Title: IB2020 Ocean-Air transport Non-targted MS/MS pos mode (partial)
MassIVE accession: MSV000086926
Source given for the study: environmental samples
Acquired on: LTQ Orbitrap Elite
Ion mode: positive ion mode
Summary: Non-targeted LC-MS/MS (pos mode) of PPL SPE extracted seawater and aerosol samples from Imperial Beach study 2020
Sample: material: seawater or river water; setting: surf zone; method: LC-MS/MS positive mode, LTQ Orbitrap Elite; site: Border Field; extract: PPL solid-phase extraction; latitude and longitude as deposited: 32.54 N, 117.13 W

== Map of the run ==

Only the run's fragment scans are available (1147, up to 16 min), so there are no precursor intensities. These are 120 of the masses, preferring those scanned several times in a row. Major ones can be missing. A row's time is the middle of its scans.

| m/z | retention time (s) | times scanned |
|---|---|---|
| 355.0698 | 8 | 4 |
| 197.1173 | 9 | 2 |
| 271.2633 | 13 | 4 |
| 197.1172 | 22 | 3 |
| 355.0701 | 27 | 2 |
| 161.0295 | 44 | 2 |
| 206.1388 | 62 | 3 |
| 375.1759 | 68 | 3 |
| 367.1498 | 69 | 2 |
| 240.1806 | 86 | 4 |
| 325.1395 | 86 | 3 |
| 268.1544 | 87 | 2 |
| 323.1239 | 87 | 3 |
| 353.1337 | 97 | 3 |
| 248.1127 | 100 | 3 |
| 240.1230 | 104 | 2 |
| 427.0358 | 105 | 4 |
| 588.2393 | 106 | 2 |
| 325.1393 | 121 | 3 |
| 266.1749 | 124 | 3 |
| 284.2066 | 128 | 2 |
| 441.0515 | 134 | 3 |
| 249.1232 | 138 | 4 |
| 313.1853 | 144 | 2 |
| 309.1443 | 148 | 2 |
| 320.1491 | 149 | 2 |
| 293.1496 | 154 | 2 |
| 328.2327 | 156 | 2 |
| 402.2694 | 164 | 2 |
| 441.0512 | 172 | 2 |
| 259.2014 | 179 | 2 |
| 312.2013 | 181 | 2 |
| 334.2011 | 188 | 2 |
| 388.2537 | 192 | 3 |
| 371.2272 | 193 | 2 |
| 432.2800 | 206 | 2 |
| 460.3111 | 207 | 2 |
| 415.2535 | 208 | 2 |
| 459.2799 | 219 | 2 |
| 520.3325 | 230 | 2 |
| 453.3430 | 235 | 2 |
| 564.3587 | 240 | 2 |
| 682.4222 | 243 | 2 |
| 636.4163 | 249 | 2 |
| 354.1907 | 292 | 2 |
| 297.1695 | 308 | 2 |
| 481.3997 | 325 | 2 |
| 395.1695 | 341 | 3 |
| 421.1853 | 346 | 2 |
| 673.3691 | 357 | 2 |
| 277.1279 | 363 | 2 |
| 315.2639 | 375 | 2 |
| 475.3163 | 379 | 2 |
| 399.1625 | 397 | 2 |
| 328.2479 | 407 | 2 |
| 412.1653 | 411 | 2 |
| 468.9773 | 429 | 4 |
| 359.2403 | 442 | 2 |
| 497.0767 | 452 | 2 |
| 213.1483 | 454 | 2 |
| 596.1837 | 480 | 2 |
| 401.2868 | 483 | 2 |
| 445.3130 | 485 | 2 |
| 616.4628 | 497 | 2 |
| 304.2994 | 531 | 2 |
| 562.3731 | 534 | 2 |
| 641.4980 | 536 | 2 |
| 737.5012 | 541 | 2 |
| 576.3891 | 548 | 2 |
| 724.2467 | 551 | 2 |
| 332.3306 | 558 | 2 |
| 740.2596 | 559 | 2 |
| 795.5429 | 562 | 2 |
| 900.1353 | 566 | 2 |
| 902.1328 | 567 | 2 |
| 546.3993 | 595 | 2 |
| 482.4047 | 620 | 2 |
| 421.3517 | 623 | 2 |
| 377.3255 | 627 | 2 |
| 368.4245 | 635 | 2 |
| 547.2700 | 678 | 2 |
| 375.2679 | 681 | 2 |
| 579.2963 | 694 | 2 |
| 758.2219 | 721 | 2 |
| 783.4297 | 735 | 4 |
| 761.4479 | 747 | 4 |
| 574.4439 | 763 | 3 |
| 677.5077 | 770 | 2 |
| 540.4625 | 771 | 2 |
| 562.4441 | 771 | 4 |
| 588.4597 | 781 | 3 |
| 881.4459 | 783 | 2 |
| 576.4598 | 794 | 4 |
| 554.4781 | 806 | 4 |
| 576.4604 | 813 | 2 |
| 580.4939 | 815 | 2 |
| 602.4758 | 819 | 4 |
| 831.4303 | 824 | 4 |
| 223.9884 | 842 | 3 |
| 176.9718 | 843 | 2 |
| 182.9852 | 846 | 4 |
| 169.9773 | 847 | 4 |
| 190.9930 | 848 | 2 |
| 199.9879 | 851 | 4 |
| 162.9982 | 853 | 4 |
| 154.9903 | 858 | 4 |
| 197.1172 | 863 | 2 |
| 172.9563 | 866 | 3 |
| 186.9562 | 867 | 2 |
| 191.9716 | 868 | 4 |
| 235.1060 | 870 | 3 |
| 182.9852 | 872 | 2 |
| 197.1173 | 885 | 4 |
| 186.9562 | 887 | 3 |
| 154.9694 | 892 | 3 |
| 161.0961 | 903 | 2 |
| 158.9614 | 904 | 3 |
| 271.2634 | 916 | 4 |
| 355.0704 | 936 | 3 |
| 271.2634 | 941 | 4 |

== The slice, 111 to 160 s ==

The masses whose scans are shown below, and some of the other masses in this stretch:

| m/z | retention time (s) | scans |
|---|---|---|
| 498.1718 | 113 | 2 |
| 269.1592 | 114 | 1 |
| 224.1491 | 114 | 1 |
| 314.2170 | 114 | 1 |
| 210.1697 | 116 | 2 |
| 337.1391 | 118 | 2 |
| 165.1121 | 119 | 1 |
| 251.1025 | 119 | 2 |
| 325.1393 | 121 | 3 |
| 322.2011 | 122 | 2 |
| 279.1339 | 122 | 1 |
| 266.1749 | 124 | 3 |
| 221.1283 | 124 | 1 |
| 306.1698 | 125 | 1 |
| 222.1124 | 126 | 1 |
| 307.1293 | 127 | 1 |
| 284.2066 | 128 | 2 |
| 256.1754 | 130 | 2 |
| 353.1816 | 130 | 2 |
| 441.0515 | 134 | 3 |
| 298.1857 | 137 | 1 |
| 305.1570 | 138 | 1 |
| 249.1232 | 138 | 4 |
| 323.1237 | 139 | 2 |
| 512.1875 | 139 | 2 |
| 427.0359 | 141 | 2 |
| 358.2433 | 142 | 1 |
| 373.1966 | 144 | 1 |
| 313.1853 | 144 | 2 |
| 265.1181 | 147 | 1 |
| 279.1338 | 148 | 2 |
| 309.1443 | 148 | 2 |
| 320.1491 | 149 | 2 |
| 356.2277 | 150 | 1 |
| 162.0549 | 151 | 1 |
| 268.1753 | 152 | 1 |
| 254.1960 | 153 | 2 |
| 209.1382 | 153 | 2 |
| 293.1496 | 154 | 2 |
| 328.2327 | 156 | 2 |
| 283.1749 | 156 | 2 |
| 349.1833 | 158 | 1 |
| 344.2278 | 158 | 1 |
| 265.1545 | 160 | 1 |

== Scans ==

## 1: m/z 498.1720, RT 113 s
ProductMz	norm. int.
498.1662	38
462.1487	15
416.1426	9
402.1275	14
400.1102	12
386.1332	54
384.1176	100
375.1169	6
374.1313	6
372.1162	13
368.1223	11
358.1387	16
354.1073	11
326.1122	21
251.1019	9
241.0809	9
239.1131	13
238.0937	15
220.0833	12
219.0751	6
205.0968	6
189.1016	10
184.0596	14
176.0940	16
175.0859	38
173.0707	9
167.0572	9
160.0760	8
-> Likely calcium adduct ion: CaC17H34N2O12+. Confidence 0.53.

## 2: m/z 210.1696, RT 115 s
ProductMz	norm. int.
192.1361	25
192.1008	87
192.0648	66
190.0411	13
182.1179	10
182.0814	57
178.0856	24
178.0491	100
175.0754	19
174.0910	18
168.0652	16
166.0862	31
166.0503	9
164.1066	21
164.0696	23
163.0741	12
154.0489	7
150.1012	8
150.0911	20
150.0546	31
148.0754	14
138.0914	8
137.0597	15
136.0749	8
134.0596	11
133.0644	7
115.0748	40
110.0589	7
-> Ion formula probably C9H24NO4+. This ion alone may not settle the call.

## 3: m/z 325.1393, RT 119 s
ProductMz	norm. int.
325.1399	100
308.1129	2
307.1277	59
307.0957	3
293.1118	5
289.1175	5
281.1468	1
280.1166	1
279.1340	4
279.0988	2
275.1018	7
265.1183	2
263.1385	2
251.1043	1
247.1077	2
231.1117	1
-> Ion C15H21N2O6+, likely [M+H]+ of C15H20N2O6; structure open. Confidence 0.74.
Fragment ions: 325.1399 C15H21N2O6+ (precursor) | 307.1277 C15H19N2O5+ loss of H2O | 293.1118 C14H17N2O5+ loss of CH4O | 289.1175 C15H17N2O4+ loss of 2 H2O | 275.1018 C14H15N2O4+

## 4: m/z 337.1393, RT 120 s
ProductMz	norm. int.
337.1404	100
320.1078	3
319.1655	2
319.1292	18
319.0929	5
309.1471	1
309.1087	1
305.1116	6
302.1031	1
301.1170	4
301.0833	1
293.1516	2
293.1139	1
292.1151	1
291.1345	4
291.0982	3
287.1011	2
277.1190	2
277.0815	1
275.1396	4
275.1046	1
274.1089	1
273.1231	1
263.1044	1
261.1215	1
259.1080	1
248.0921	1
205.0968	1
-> Mass differences fit CH4O to 305.1116, 2 H2O to 301.1170.

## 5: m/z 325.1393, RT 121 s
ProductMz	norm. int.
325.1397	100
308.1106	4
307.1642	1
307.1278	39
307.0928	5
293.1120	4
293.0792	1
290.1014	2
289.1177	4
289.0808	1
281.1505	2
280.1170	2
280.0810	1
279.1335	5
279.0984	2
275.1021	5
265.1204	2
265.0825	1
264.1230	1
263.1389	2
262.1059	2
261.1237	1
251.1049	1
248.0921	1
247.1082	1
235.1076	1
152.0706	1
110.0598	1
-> Ion C15H21N2O6+, likely [M+H]+ of C15H20N2O6; structure open. Confidence 0.80.
Fragment ions: 325.1397 C15H21N2O6+ (precursor) | 308.1106 C15H18NO6+ loss of NH3 | 307.1278 C15H19N2O5+ loss of H2O | 293.1120 C14H17N2O5+ loss of CH4O | 290.1014 C15H16NO5+ loss of H2O + NH3 | 289.1177 C15H17N2O4+ loss of 2 H2O | 280.1170 C14H18NO5+ loss of CH3NO | 279.1335 C14H19N2O4+ loss of CH2O2 | 275.1021 C14H15N2O4+ | 263.1389 C14H19N2O3+ loss of CH2O3 | 262.1059 C14H16NO4+ loss of CH5NO2

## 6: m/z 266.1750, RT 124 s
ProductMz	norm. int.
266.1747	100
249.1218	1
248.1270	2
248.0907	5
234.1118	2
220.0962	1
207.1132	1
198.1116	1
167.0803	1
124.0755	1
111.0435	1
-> Ion formula probably C15H24NO3+. A better scan would help confirm this.

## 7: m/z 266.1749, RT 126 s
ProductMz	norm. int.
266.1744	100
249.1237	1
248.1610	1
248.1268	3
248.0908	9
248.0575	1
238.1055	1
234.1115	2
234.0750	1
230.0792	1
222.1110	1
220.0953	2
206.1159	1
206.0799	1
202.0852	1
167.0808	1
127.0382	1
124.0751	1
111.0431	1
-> Ion formula probably C15H24NO3+. A better scan would help confirm this.

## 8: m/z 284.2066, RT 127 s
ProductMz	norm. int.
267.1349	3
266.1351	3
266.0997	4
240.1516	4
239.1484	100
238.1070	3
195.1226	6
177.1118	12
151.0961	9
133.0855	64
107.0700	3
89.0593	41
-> Tentatively 3,6,9,12,15-Pentaoxaheptadecan-1-ol, CCOCCOCCOCCOCCOCCO (C12H26O6, [M+NH4]+). Confidence 0.54. Class: Organooxygen compounds.
Fragment ions: 239.1484 C10H23O6+ loss of C2H7N | 195.1226 C8H19O5+ loss of C4H11NO | 151.0961 C6H15O4+ | 133.0855 C6H13O3+ | 89.0593 C4H9O2+
Possible structures for C12H26O6 [M+NH4]+ (probability): 3,6,9,12,15-Pentaoxaheptadecan-1-ol, CCOCCOCCOCCOCCOCCO: 0.54 | not listed: 0.46

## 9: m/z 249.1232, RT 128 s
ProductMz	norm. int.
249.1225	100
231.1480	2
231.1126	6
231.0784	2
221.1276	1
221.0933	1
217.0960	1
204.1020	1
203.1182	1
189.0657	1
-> Ion C13H17N2O3+, likely [M+H]+ of C13H16N2O3; structure open. Confidence 0.70.
Fragment ions: 249.1225 C13H17N2O3+ (precursor) | 231.1126 C13H15N2O2+ loss of H2O | 221.1276 C12H17N2O2+ loss of CO | 217.0960 C12H13N2O2+ loss of CH4O | 204.1020 C12H14NO2+ loss of CH3NO | 189.0657 C10H9N2O2+ loss of C3H8O

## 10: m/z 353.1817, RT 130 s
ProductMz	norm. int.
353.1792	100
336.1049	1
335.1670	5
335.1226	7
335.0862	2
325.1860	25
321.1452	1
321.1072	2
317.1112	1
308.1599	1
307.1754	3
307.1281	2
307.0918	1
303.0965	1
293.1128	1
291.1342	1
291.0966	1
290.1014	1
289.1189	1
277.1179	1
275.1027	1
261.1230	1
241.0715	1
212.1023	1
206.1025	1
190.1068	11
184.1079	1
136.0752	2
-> Ion formula probably C16H25N4O5+. Confidence 0.53.
Fragment ions: 353.1792 C16H25N4O5+ (precursor) | 325.1860 C15H25N4O4+ loss of CO | 307.1754 C15H23N4O3+ loss of CH2O2 | 307.1281 C15H19N2O5+ loss of CH6N2 | 212.1023 C9H14N3O3+ | 190.1068 C8H16NO4+ | 136.0752 C8H10NO+

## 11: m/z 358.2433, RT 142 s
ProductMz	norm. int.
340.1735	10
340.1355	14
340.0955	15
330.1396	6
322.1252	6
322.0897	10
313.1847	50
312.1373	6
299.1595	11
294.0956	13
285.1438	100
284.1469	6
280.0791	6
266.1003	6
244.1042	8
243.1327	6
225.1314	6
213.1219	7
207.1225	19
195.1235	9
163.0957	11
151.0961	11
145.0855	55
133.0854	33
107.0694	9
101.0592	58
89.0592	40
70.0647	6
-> Ion C15H36NO8+, likely [M+NH4]+ of C15H32O8; structure open. A better scan would help confirm this. Confidence 0.75.
Fragment ions: 313.1847 C13H29O8+ loss of C2H7N | 225.1314 C9H21O6+ | 163.0957 C7H15O4+ | 151.0961 C6H15O4+ | 145.0855 C7H13O3+ | 133.0854 C6H13O3+ | 107.0694 C4H11O3+ | 101.0592 C5H9O2+ | 89.0592 C4H9O2+

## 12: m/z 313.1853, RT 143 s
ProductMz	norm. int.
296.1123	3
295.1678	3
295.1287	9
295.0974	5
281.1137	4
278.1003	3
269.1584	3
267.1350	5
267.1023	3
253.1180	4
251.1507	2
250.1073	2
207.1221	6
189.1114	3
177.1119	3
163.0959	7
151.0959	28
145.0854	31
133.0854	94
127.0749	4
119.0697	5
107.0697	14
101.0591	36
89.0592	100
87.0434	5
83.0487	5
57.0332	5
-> Formula candidates: C13H29O8+ 0.52. Top candidate: [M+H]+ of C13H28O8. Assuming C13H29O8+: fragment formulas: 207.1221 C9H19O5+, 163.0959 C7H15O4+, 151.0959 C6H15O4+, 145.0854 C7H13O3+, 133.0854 C6H13O3+, 127.0749 C7H11O2+, 119.0697 C5H11O3+, 107.0697 C4H11O3+, 101.0591 C5H9O2+, 89.0592 C4H9O2+, 87.0434 C4H7O2+, 83.0487 C5H7O+, 57.0332 C3H5O+.

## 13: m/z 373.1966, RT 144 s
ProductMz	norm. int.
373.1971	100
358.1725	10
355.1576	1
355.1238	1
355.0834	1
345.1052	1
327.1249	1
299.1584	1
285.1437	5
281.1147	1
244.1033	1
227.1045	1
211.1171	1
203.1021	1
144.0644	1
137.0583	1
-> Formula candidates: C17H29N2O7+ 0.30.

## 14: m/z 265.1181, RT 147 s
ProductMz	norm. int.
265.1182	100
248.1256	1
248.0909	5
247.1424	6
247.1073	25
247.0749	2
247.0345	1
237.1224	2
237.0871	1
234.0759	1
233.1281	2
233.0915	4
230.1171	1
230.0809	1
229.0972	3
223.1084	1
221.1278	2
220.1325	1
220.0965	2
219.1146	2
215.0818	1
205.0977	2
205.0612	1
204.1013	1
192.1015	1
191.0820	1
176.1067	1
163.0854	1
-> Ion C13H17N2O4+, likely [M+H]+ of C13H16N2O4; structure open. Confidence 0.71.
Fragment ions: 265.1182 C13H17N2O4+ (precursor) | 248.0909 C13H14NO4+ loss of NH3 | 247.1073 C13H15N2O3+ loss of H2O | 237.1224 C12H17N2O3+ loss of CO | 233.0915 C12H13N2O3+ loss of CH4O | 221.1278 C12H17N2O2+ loss of CO2 | 220.0965 C12H14NO3+ loss of CH3NO

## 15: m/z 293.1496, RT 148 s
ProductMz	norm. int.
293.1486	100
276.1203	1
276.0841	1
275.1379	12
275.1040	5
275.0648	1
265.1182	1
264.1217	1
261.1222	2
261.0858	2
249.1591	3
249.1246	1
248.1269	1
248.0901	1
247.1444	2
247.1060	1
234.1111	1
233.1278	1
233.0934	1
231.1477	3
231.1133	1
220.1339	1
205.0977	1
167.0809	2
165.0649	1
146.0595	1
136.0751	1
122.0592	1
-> Tentatively Epiderstatin, CC1CC(C)C(O)=NC1=CC(=O)CC1CC(=O)N=C(O)C1 (C15H20N2O4, [M+H]+). Confidence 0.54.
Fragment ions: 293.1486 C15H21N2O4+ (precursor) | 275.1379 C15H19N2O3+ loss of H2O | 264.1217 C14H18NO4+ loss of CH3N | 261.1222 C14H17N2O3+ loss of CH4O | 249.1591 C14H21N2O2+ loss of CO2 | 248.1269 C14H18NO3+ loss of CH3NO | 248.0901 C13H14NO4+ loss of C2H7N | 247.1060 C13H15N2O3+ loss of C2H6O | 234.1111 C13H16NO3+ loss of C2H5NO | 233.1278 C13H17N2O2+ loss of C2H4O2 | 231.1477 C14H19N2O+ loss of CH2O3 | 167.0809 C8H11N2O2+ | 165.0649 C8H9N2O2+ | 146.0595 C9H8NO+ | 136.0751 C8H10NO+ | 122.0592 C7H8NO+
Possible structures for C15H20N2O4 [M+H]+ (probability): Epiderstatin, CC1CC(C)C(O)=NC1=CC(=O)CC1CC(=O)N=C(O)C1: 0.54 | CC1(C)CC(=N)C(=C(O)CC2CC(=O)NC(=O)C2)C(=O)C1: 0.03 | not listed: 0.43

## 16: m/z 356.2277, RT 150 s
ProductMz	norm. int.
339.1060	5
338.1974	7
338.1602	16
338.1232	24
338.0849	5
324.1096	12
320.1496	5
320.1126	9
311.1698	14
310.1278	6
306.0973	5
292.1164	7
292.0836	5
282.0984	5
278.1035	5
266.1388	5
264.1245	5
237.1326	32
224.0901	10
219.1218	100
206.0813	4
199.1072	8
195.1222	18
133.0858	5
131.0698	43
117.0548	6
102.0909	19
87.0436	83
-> Ion C15H34NO8+, likely [M+NH4]+ of C15H30O8; structure open. Confidence 0.76.
Fragment ions: 237.1326 C10H21O6+ | 195.1222 C8H19O5+ | 133.0858 C6H13O3+ | 131.0698 C6H11O3+ | 117.0548 C5H9O3+ | 87.0436 C4H7O2+
Possible structures for C15H30O8 [M+NH4]+ (probability): COCCOCCOCCOCCOCCOCCC(=O)OC: 0.16 | not listed: 0.84

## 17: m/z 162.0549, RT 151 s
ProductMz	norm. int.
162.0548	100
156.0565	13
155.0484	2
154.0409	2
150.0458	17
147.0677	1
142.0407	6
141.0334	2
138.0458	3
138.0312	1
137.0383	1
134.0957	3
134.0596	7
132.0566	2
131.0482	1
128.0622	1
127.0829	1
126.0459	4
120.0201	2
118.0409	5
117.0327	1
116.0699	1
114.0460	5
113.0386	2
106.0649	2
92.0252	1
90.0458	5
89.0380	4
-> Composition C9H8NO2+; not identified further.

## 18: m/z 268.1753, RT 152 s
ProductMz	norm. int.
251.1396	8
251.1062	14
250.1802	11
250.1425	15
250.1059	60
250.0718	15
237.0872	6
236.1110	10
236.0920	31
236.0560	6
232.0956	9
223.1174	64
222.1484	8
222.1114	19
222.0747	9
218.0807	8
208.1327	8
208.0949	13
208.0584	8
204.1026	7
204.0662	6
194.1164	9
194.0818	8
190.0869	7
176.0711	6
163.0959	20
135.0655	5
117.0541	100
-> Composition C11H26NO6+; not identified further. A better scan would help confirm this.

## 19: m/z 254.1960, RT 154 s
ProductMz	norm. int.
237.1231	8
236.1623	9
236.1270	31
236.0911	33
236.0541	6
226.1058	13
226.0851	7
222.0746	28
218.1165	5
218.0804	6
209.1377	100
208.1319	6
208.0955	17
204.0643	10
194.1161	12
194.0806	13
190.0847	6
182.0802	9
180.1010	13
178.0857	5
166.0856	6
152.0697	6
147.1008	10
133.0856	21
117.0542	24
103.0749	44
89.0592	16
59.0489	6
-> Ion C11H28NO5+, likely [M+NH4]+ of C11H24O5; structure open. Confidence 0.78. Class: Organooxygen compounds.
Fragment ions: 209.1377 C9H21O5+ loss of C2H7N | 133.0856 C6H13O3+ | 117.0542 C5H9O3+ | 103.0749 C5H11O2+ | 89.0592 C4H9O2+ | 59.0489 C3H7O+
Possible structures for C11H24O5 [M+NH4]+ (probability): 1-[2-[2-(2-ethoxyethoxy)ethoxy]ethoxy]-2-methoxyethane, CCOCCOCCOCCOCCOC: 0.15 | not listed: 0.85

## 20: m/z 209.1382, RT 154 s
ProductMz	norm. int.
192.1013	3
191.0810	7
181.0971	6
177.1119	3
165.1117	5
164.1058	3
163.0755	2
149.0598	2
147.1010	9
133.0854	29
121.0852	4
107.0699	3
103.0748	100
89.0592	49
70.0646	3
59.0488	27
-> [M+H]+ of C9H20O5, probably COCCOCCOCCOCCO. Confidence 0.81. Class: Organooxygen compounds.
Fragment ions: 165.1117 C7H17O4+ loss of C2H4O | 147.1010 C7H15O3+ (piece *CCOCCOCCOC) | 133.0854 C6H13O3+ loss of C3H8O2 | 121.0852 C5H13O3+ loss of C4H8O2 | 103.0748 C5H11O2+ (piece *CCOCCOC) | 89.0592 C4H9O2+ | 59.0488 C3H7O+
Possible structures for C9H20O5 [M+H]+ (probability): COCCOCCOCCOCCO: 0.81 | not listed: 0.19

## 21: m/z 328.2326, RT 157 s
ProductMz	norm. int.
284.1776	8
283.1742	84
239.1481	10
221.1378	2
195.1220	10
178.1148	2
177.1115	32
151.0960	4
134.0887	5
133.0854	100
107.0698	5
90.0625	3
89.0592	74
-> Ion C14H34NO7+, likely [M+NH4]+ of C14H30O7; structure open. Confidence 0.90. Class: Organooxygen compounds.
Fragment ions: 283.1742 C12H27O7+ loss of C2H7N | 239.1481 C10H23O6+ loss of C4H11NO | 195.1220 C8H19O5+ | 177.1115 C8H17O4+ | 133.0854 C6H13O3+ | 107.0698 C4H11O3+ | 89.0592 C4H9O2+
Possible structures for C14H30O7 [M+NH4]+ (probability): CCOCCOCCOCCOCCOCCOCCO: 0.61 | not listed: 0.39

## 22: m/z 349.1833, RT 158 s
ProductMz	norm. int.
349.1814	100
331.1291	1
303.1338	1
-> Composition C14H30NaO8+; not identified further. This ion alone may not settle the call.

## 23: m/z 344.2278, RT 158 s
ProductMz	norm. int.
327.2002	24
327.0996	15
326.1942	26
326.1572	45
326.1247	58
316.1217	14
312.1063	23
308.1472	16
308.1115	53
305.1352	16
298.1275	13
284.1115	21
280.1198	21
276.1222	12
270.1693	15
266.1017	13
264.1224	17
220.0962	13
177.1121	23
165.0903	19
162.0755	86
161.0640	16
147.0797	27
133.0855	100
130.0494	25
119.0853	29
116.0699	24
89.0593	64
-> Ion formula probably C14H34NO8+.

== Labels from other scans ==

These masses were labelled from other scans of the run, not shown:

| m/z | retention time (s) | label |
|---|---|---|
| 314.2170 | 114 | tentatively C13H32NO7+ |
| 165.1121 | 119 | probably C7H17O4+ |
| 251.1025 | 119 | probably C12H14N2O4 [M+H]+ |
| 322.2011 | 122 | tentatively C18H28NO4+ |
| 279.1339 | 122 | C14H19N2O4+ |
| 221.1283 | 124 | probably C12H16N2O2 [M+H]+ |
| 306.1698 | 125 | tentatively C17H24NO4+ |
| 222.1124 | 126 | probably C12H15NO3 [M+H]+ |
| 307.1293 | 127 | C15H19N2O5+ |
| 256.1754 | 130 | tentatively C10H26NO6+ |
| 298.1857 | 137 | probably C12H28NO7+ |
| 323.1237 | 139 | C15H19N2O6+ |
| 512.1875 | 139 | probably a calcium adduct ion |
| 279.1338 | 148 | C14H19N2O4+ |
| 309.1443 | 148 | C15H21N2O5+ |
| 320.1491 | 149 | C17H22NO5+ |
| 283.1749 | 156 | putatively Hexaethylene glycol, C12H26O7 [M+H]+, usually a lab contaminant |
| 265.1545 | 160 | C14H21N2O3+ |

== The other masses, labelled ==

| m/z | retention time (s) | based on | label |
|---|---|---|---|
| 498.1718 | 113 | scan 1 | probably a calcium adduct ion |
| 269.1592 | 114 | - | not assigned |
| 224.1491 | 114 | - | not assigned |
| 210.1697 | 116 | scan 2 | tentatively C9H24NO4+ |
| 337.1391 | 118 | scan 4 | not assigned |
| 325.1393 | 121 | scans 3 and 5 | probably C15H20N2O6 [M+H]+ |
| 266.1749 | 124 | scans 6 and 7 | tentatively C15H24NO3+ |
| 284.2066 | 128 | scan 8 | tentatively 3,6,9,12,15-Pentaoxaheptadecan-1-ol, C12H26O6 [M+NH4]+, usually a lab contaminant |
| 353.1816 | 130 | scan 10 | tentatively C16H25N4O5+ |
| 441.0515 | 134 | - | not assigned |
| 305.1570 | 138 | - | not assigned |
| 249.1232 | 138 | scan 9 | probably C13H16N2O3 [M+H]+ |
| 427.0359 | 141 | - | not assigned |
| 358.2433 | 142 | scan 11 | probably C15H32O8 [M+NH4]+ |
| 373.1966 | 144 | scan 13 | not assigned |
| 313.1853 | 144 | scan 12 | not assigned |
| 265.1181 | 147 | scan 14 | probably C13H16N2O4 [M+H]+ |
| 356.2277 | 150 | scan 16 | probably C15H30O8 [M+NH4]+, in a PEG-type series, so probably a contaminant |
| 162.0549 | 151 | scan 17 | probably C9H8NO2+ |
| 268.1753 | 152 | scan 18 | probably C11H26NO6+, in a PEG-type series, so probably a contaminant |
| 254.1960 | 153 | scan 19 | probably C11H24O5 [M+NH4]+ |
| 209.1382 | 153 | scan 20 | likely COCCOCCOCCOCCO, C9H20O5 [M+H]+, usually a lab contaminant |
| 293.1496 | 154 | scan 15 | tentatively Epiderstatin, C15H20N2O4 [M+H]+ |
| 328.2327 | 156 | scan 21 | probably C14H30O7 [M+NH4]+, in a PEG-type series, so probably a contaminant |
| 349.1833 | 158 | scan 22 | probably C14H30NaO8+ |
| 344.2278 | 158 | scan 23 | tentatively C14H34NO8+ |